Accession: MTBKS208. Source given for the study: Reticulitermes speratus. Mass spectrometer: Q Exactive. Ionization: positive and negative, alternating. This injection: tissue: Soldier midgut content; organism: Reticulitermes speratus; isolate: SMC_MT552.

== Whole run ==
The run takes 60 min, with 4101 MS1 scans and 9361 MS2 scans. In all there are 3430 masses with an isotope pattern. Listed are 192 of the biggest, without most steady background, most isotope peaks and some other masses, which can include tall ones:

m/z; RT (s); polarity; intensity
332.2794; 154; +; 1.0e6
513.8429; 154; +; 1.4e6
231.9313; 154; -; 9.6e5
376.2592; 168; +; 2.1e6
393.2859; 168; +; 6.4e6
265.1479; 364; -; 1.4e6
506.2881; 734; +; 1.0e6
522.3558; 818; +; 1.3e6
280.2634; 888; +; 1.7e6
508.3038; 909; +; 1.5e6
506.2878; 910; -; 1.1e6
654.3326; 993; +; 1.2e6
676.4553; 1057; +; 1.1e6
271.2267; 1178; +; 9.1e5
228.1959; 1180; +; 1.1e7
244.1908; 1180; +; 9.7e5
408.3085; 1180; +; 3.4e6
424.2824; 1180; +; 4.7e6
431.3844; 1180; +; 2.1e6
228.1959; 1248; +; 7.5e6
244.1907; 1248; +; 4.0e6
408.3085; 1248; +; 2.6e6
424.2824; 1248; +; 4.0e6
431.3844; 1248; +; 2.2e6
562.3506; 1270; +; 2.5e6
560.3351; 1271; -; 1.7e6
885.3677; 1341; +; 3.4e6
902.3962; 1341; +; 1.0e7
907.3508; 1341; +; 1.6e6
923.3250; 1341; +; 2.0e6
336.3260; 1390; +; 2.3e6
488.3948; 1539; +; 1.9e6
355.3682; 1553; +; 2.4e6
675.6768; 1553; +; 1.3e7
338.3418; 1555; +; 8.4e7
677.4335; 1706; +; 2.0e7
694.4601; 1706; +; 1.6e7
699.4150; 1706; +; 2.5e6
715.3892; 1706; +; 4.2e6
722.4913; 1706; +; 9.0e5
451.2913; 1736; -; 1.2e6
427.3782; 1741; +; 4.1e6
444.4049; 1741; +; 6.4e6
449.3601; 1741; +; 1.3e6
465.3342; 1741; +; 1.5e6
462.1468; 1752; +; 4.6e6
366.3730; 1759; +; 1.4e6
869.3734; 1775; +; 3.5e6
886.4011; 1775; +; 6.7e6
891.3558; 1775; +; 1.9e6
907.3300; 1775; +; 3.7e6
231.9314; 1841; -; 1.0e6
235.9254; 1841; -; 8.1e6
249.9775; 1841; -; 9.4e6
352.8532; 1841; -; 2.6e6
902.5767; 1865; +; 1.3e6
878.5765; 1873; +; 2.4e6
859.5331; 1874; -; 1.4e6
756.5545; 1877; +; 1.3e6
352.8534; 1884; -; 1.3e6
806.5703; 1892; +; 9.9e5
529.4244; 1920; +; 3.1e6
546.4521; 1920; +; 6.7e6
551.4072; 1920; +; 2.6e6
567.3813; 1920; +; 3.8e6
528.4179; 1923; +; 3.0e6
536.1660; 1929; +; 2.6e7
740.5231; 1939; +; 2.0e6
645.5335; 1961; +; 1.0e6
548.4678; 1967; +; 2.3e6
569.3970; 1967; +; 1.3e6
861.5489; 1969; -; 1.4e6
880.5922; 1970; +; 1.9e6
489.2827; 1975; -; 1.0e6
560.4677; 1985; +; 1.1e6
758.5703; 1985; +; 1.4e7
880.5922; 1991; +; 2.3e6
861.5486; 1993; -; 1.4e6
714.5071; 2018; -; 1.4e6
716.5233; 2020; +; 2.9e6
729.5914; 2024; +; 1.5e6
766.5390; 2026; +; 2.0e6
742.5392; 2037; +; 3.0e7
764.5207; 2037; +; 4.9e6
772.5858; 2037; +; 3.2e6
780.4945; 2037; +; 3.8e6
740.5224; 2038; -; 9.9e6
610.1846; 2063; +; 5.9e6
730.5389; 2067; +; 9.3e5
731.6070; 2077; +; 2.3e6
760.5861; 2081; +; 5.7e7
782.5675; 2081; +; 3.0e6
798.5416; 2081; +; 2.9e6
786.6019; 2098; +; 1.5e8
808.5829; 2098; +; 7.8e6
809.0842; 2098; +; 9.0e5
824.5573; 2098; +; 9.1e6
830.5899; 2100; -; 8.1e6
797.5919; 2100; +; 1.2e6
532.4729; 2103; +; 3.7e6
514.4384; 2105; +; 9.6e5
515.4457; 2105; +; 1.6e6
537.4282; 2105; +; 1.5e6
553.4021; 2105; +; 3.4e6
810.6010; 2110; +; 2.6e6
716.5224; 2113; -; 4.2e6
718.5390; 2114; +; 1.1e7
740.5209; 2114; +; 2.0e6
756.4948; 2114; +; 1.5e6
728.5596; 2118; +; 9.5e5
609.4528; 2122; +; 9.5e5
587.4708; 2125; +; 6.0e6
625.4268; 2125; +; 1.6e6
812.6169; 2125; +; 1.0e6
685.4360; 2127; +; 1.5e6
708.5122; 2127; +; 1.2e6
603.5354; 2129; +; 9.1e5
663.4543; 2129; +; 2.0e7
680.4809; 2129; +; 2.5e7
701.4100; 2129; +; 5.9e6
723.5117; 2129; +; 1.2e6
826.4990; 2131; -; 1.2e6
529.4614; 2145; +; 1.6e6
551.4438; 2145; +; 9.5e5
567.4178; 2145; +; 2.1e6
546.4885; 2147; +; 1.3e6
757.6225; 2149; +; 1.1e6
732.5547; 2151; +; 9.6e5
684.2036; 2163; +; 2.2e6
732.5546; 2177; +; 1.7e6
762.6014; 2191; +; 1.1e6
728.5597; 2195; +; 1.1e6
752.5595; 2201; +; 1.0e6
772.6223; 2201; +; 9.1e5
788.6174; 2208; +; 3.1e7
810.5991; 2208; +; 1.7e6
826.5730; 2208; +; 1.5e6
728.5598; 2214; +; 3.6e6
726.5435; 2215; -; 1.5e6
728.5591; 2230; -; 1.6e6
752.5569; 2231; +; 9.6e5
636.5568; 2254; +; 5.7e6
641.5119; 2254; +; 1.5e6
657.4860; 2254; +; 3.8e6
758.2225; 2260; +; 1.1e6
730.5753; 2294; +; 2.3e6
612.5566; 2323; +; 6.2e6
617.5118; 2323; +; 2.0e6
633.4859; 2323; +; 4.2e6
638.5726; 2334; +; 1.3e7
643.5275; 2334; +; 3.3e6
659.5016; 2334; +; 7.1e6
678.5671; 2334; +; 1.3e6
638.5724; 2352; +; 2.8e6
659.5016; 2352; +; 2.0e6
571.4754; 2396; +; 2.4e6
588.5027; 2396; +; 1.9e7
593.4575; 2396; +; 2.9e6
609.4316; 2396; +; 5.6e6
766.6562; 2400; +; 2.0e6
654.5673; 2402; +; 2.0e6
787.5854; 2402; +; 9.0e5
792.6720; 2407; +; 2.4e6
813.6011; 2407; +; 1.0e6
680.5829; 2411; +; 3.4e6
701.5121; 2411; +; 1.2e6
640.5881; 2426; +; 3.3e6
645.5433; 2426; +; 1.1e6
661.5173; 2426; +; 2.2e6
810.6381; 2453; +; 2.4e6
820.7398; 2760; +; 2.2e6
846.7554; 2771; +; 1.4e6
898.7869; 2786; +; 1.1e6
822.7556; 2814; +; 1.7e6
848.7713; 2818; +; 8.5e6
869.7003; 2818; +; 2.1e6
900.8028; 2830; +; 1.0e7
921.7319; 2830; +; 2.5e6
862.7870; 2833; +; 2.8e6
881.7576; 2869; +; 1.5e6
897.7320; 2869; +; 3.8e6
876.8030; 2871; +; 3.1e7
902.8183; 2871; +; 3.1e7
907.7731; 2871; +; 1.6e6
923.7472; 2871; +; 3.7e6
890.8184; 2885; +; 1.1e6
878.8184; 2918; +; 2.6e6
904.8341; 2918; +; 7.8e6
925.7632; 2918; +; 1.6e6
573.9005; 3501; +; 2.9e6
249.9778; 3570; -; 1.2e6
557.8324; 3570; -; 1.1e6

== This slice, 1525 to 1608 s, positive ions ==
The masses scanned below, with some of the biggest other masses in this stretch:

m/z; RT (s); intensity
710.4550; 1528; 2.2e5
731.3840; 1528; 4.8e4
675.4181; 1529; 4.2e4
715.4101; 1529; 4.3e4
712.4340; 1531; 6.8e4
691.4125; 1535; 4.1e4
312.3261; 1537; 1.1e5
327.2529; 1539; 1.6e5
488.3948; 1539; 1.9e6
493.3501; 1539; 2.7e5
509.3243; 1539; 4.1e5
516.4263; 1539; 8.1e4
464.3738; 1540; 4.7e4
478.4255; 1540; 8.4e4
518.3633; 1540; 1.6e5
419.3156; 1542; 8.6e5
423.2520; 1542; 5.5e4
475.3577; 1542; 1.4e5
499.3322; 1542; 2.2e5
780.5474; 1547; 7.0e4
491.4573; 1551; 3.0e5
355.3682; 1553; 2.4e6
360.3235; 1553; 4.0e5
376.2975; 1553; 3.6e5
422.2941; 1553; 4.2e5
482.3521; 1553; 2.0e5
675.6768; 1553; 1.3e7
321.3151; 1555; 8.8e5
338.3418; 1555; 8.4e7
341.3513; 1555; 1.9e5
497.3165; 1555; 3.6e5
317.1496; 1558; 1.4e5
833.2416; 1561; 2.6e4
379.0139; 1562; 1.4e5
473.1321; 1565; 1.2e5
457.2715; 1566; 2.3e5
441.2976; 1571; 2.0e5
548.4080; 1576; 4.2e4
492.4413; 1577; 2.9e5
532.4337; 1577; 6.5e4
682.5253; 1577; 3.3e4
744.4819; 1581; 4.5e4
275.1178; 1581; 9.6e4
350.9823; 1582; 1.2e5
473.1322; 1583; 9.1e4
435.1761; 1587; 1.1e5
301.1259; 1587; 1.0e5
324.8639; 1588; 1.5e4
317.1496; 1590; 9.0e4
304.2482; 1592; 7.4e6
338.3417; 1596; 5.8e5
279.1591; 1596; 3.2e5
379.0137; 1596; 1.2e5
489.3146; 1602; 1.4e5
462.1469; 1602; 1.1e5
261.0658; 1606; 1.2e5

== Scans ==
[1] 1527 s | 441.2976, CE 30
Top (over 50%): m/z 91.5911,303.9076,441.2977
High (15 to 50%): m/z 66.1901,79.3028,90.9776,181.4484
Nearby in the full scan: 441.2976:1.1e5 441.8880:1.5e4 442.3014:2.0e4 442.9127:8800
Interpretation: Composition C26H42NaO4+; not identified further. Another ion of the same compound would help confirm this. Much of the strong signal is not assigned to this ion.

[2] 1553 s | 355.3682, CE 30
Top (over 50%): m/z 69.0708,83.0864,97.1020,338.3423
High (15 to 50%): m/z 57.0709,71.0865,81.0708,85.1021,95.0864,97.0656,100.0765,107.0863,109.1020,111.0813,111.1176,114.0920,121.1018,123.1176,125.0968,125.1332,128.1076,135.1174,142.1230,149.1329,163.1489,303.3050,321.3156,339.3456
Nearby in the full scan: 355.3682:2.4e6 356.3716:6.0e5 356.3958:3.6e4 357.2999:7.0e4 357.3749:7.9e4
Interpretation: A weak lead: FA 22:1 amide, C22H43NO, [M+NH4]+. Estimated probability 0.85.
Peak assignments: 338.3423 C22H44NO+ (NH3 lost) | 163.1489 C12H19+ | 149.1329 C11H17+ | 142.1230 C8H16NO+ | 135.1174 C10H15+ | 128.1076 C7H14NO+ | 125.1332 C9H17+ | 125.0968 C8H13O+ | 123.1176 C9H15+ | 121.1018 C9H13+ | 114.0920 C6H12NO+ | 111.1176 C8H15+ | 111.0813 C7H11O+ | 109.1020 C8H13+ | 107.0863 C8H11+ | 100.0765 C5H10NO+ | 97.1020 C7H13+ | 97.0656 C6H9O+ | 95.0864 C7H11+ | 85.1021 C6H13+ | 83.0864 C6H11+ | 81.0708 C6H9+ | 71.0865 C5H11+ | 69.0708 C5H9+ | 57.0709 C4H9+

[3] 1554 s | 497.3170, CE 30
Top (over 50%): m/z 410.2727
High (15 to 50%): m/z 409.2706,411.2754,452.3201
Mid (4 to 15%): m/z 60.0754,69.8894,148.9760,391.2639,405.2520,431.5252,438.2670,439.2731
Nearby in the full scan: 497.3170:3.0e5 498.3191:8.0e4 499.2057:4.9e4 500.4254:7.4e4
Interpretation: Candidate ion formulas, none certain: C33H41N2O2+, score 0.08.

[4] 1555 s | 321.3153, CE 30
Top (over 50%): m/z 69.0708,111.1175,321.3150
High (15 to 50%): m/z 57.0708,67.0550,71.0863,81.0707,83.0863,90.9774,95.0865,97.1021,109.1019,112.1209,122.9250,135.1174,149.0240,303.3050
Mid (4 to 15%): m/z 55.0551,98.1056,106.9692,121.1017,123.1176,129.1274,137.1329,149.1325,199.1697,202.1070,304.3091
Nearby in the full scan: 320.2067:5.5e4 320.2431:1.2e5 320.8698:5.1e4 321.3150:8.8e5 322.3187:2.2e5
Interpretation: Comes out with scan 2, and together they fit one molecule, C22H43NO, as [M+NH4]+ there and [M+H-NH3]+ here. So this ion is probably C22H41O+.
Peak assignments: 321.3150 C22H41O+ precursor | 303.3050 C22H39+ (H2O lost) | 149.1325 C11H17+ | 137.1329 C10H17+ | 135.1174 C10H15+ | 129.1274 C8H17O+ | 123.1176 C9H15+ | 121.1017 C9H13+ | 111.1175 C8H15+ | 109.1019 C8H13+ | 97.1021 C7H13+ | 95.0865 C7H11+ | 83.0863 C6H11+ | 81.0707 C6H9+ | 71.0863 C5H11+ | 69.0708 C5H9+ | 67.0550 C5H7+ | 57.0708 C4H9+ | 55.0551 C4H7+

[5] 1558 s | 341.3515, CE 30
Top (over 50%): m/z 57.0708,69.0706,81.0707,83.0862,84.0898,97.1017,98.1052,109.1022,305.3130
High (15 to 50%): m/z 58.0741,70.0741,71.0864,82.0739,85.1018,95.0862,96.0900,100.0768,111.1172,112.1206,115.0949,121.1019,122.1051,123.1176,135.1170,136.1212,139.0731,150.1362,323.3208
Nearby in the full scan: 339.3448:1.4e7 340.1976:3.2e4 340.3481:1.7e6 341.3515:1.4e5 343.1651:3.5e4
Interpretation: Not annotated.

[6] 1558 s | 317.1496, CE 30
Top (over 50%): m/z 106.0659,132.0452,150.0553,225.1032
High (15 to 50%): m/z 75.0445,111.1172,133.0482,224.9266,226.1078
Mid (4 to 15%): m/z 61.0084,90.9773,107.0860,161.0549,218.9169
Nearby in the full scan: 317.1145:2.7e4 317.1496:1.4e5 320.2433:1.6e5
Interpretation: Ion formula probably C17H21N2O4+. A better scan would help confirm this. Estimated probability 0.79.
Possible structures for C17H20N2O4 [M+H]+ (probability): Nc1ccc(Cc2ccc(NC(=O)OCC(O)CO)cc2)cc1 (in silico), p=13% | not listed, p=87%
Peak assignments: 225.1032 C14H13N2O+ (C3H8O3 lost) | 150.0553 C8H8NO2+ | 132.0452 C8H6NO+ | 111.1172 C8H15+ | 107.0860 C8H11+ | 106.0659 C7H8N+ | 75.0445 C3H7O2+

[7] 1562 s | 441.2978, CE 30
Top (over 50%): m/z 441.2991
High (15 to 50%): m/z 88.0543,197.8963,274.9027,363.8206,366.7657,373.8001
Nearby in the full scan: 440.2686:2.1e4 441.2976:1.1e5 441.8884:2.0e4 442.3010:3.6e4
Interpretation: Composition C26H42NaO4+; not identified further. Another ion of the same compound would help confirm this. Much of the strong signal is not assigned to this ion.

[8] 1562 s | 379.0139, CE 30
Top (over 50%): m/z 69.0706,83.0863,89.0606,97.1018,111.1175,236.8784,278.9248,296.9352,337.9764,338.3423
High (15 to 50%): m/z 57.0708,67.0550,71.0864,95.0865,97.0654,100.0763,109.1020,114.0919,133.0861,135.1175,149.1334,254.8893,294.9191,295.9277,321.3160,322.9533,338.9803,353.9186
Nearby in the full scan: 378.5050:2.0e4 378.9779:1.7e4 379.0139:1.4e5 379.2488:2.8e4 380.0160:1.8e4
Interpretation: Likely inorganic or metal-containing ion. A better scan would help confirm this. Estimated probability 0.78.

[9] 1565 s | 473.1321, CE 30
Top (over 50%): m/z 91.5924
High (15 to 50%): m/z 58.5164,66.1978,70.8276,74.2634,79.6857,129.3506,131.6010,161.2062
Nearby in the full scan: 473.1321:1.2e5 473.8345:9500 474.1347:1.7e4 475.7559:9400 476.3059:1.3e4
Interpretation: Composition C21H26KN2O8+; not identified further. Another ion of the same compound would help confirm this. Much of the strong signal is not assigned to this ion.

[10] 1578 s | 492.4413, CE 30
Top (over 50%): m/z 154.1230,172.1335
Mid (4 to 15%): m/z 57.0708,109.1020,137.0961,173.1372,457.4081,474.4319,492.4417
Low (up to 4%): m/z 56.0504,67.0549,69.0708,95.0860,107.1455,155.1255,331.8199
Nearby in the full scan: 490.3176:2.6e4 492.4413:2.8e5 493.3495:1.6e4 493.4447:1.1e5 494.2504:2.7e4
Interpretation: Ion formula probably C31H58NO3+. Estimated probability 0.87.
Peak assignments: 492.4417 C31H58NO3+ precursor | 474.4319 C31H56NO2+ (H2O lost) | 172.1335 C9H18NO2+ | 154.1230 C9H16NO+ | 137.0961 C9H13O+ | 109.1020 C8H13+ | 57.0708 C4H9+

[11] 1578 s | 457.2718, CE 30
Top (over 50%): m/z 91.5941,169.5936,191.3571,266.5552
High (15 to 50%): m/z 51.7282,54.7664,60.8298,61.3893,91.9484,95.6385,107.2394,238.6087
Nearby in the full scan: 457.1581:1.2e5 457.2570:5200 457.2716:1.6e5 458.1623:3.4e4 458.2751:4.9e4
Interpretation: Composition C26H42KO4+; not identified further. Another ion of the same compound would help confirm this.

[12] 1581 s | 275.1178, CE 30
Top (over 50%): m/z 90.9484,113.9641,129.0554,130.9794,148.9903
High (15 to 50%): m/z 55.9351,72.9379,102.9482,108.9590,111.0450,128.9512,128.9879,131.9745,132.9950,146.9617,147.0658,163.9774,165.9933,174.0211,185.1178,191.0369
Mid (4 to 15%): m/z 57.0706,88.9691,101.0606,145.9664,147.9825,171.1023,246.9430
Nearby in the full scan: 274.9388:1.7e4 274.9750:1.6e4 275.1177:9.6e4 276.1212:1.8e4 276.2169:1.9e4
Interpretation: Likely iron adduct ion: FeC11H25NO3+. Estimated probability 0.91.

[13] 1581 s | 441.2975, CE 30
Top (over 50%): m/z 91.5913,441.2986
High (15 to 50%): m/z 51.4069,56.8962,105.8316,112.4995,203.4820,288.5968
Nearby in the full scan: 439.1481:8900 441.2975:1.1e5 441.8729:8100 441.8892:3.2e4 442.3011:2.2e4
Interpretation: Composition C26H42NaO4+; not identified further. Another ion of the same compound would help confirm this. Much of the strong signal is not assigned to this ion.

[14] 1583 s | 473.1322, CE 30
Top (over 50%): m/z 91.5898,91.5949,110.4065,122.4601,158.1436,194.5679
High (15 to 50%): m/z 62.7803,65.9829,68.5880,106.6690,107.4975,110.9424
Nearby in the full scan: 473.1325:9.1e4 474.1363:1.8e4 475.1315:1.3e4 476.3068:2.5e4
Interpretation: Composition C21H26KN2O8+; not identified further. Another ion of the same compound would help confirm this. Much of the strong signal is not assigned to this ion.

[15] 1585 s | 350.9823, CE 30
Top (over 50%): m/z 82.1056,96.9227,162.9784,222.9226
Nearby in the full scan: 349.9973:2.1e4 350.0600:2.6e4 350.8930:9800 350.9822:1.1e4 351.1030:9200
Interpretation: Likely inorganic or metal-containing ion. Estimated probability 0.65. The spectrum may be mixed.

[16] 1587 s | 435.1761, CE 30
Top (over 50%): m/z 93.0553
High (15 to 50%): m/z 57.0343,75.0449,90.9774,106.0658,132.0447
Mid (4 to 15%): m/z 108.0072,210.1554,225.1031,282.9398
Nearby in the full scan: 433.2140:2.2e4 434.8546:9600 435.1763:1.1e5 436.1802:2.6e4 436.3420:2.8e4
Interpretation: Ion formula probably C21H27N2O8+. Estimated probability 0.63.
Possible structures for C21H26N2O8 [M+H]+ (probability): O=C(Nc1ccc(Cc2ccc(NC(=O)OCC(O)CO)cc2)cc1)OCC(O)CO (in silico), p=18% | not listed, p=82%
Peak assignments: 225.1031 C14H13N2O+ | 132.0447 C8H6NO+ | 106.0658 C7H8N+ | 93.0553 C3H9O3+ | 75.0449 C3H7O2+ | 57.0343 C3H5O+

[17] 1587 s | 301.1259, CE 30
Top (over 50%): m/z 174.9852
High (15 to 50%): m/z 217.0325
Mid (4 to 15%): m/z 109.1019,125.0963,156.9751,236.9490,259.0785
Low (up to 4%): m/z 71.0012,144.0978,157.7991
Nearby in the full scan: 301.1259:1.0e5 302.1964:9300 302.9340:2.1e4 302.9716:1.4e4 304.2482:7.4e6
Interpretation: Candidate ion formulas, none certain: C12H22NaO7+, score 0.48; C18H21O2S+, score 0.48.

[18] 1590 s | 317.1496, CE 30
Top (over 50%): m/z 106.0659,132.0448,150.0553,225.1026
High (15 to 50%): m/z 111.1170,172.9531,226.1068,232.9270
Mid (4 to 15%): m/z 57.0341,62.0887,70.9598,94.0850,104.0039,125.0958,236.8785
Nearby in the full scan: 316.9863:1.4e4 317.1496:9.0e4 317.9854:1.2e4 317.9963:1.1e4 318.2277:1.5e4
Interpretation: Ion formula probably C17H21N2O4+. A better scan would help confirm this. Estimated probability 0.79.
Possible structures for C17H20N2O4 [M+H]+ (probability): Nc1ccc(Cc2ccc(NC(=O)OCC(O)CO)cc2)cc1 (in silico), p=13% | not listed, p=87%
Peak assignments: 225.1026 C14H13N2O+ (C3H8O3 lost) | 150.0553 C8H8NO2+ | 132.0448 C8H6NO+ | 125.0958 C8H13O+ | 111.1170 C8H15+ | 106.0659 C7H8N+ | 57.0341 C3H5O+

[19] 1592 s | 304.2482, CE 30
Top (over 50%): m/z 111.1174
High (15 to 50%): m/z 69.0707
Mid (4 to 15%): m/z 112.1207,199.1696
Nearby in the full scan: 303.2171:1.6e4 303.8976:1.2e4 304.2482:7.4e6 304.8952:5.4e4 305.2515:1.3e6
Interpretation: [M+NH4]+ of C16H30O4, probably 2,2,4-Trimethyl-1,3-pentadienol diisobutyrate, CC(C)C(=O)OCC(C)(C)C(OC(=O)C(C)C)C(C)C. Estimated probability 0.87. Class: Carboxylic acids and derivatives.
Possible structures for C16H30O4 [M+NH4]+ (probability): 2,2,4-Trimethyl-1,3-pentadienol diisobutyrate, CC(C)C(=O)OCC(C)(C)C(OC(=O)C(C)C)C(C)C, p=87% | (3-butanoyloxy-2,2,4-trimethylpentyl) butanoate, CCCC(=O)OCC(C)(C)C(OC(=O)CCC)C(C)C, p=4% | not listed, p=9%
Peak assignments: 199.1696 C12H23O2+ | 111.1174 C8H15+ | 69.0707 C5H9+

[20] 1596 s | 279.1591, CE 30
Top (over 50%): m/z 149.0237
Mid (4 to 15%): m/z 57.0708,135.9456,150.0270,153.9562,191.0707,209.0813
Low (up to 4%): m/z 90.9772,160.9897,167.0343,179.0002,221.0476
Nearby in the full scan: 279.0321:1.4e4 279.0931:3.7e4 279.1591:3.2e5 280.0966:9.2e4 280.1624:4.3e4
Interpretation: C16H23O4+; most likely C16H22O4 as [M+H]+. No structure assigned. Estimated probability 0.93. Class: Benzene and substituted derivatives. A better scan would help confirm this.
Peak assignments: 209.0813 C11H13O4+ (C5H10 lost) | 191.0707 C11H11O3+ (C5H12O lost) | 149.0237 C8H5O3+ | 57.0708 C4H9+

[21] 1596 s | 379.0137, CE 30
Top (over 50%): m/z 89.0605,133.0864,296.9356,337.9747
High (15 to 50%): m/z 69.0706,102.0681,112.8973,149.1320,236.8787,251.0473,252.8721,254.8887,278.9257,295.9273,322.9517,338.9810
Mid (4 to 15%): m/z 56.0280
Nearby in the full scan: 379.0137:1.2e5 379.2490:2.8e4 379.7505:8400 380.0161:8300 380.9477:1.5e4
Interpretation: Likely inorganic or metal-containing ion. Estimated probability 0.80.

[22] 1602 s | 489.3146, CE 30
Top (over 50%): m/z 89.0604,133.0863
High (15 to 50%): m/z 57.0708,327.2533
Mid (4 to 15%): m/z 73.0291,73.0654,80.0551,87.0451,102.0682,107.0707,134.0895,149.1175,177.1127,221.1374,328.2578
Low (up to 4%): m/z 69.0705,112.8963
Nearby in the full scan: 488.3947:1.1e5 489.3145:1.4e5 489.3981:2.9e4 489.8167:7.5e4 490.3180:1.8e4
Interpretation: Unassigned.

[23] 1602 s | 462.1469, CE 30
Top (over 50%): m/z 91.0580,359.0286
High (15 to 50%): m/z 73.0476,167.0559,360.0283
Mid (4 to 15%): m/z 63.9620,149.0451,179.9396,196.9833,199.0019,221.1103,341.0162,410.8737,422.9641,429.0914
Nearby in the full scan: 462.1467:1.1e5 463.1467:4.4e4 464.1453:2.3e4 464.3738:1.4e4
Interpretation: Likely siloxane background ion. Estimated probability 0.95.

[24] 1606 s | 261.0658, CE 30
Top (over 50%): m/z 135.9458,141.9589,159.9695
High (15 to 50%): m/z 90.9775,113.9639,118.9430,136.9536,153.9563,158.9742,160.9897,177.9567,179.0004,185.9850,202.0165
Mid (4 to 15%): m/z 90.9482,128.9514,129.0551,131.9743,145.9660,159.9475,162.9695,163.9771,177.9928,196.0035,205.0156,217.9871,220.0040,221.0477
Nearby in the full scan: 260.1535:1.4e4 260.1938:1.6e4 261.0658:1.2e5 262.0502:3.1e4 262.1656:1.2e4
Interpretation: Likely iron adduct ion: FeC9H19NO4+. Estimated probability 0.83.

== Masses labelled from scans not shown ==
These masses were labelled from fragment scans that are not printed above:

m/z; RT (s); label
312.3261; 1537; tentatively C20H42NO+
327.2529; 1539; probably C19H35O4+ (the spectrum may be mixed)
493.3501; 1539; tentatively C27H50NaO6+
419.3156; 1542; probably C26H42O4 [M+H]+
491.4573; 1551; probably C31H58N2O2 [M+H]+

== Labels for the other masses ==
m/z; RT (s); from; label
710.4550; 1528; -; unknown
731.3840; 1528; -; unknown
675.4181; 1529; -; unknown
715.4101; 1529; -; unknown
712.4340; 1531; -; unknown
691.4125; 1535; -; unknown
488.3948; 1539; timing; probably [M+NH4]+ of the molecule that gives 493.3501 (tentatively C27H50O6)
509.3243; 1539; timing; probably [M+K]+ of the molecule that gives 493.3501 (tentatively C27H50O6)
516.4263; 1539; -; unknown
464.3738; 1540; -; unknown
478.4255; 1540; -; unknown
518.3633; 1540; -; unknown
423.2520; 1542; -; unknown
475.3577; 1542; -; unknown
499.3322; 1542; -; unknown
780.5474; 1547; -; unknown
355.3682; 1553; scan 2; tentatively FA 22:1 amide, C22H43NO [M+NH4]+, usually a lab contaminant
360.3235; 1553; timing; probably [M+Na]+ of the molecule that gives 355.3682 (tentatively FA 22:1 amide), usually a lab contaminant
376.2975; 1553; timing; probably [M+K]+ of the molecule that gives 355.3682 (tentatively FA 22:1 amide), usually a lab contaminant
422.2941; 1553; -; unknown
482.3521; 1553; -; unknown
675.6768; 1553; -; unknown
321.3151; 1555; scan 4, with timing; probably [M+H-NH3]+ of the molecule that gives 355.3682 (tentatively FA 22:1 amide), usually a lab contaminant
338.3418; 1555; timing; probably [M+H]+ of the molecule that gives 355.3682 (tentatively FA 22:1 amide), usually a lab contaminant
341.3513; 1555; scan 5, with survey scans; probably an isotope peak of 338.3418
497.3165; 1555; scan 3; unknown
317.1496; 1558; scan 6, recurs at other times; tentatively C17H21N2O4+ (perhaps background, or a peak's tail)
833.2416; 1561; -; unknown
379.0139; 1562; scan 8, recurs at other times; probably an inorganic or metal-containing ion (perhaps background, or a peak's tail)
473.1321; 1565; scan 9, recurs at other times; probably C21H26KN2O8+ (the spectrum may be mixed) (perhaps background, or a peak's tail)
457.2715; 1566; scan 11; probably C26H42KO4+
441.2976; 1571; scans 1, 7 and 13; probably C26H42NaO4+ (the spectrum may be mixed)
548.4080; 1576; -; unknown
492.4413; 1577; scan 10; tentatively C31H58NO3+
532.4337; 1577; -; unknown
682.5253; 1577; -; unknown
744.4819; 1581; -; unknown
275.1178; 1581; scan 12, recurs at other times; probably an iron adduct ion (perhaps background, or a peak's tail)
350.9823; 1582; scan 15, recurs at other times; probably an inorganic or metal-containing ion (perhaps background, or a peak's tail)
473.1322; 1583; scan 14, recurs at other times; probably C21H26KN2O8+ (the spectrum may be mixed) (perhaps background, or a peak's tail)
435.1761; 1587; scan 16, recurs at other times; tentatively C21H27N2O8+ (perhaps background, or a peak's tail)
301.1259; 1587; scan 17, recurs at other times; unknown (perhaps background, or a peak's tail)
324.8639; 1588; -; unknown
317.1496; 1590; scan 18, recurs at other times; tentatively C17H21N2O4+ (perhaps background, or a peak's tail)
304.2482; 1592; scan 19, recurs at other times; likely 2,2,4-Trimethyl-1,3-pentadienol diisobutyrate, C16H30O4 [M+NH4]+, usually a lab contaminant (perhaps background, or a peak's tail)
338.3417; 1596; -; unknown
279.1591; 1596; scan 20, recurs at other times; probably C16H22O4 [M+H]+ (perhaps background, or a peak's tail)
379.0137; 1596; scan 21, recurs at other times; probably an inorganic or metal-containing ion (perhaps background, or a peak's tail)
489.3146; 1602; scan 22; unknown
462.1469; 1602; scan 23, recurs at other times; probably a siloxane background ion (perhaps background, or a peak's tail)
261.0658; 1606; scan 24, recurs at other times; probably an iron adduct ion (perhaps background, or a peak's tail)

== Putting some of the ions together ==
- At 1539 s, 3 masses probably come from one molecule, C27H50O6: 493.3501 [M+Na]+, 488.3948 [M+NH4]+ and 509.3243 [M+K]+.
- At 1553 s, 5 masses probably come from one molecule, tentatively FA 22:1 amide (C22H43NO), usually a lab contaminant: 355.3682 [M+NH4]+, 338.3418 [M+H]+, 360.3235 [M+Na]+, 376.2975 [M+K]+ and 321.3151 [M+H-NH3]+.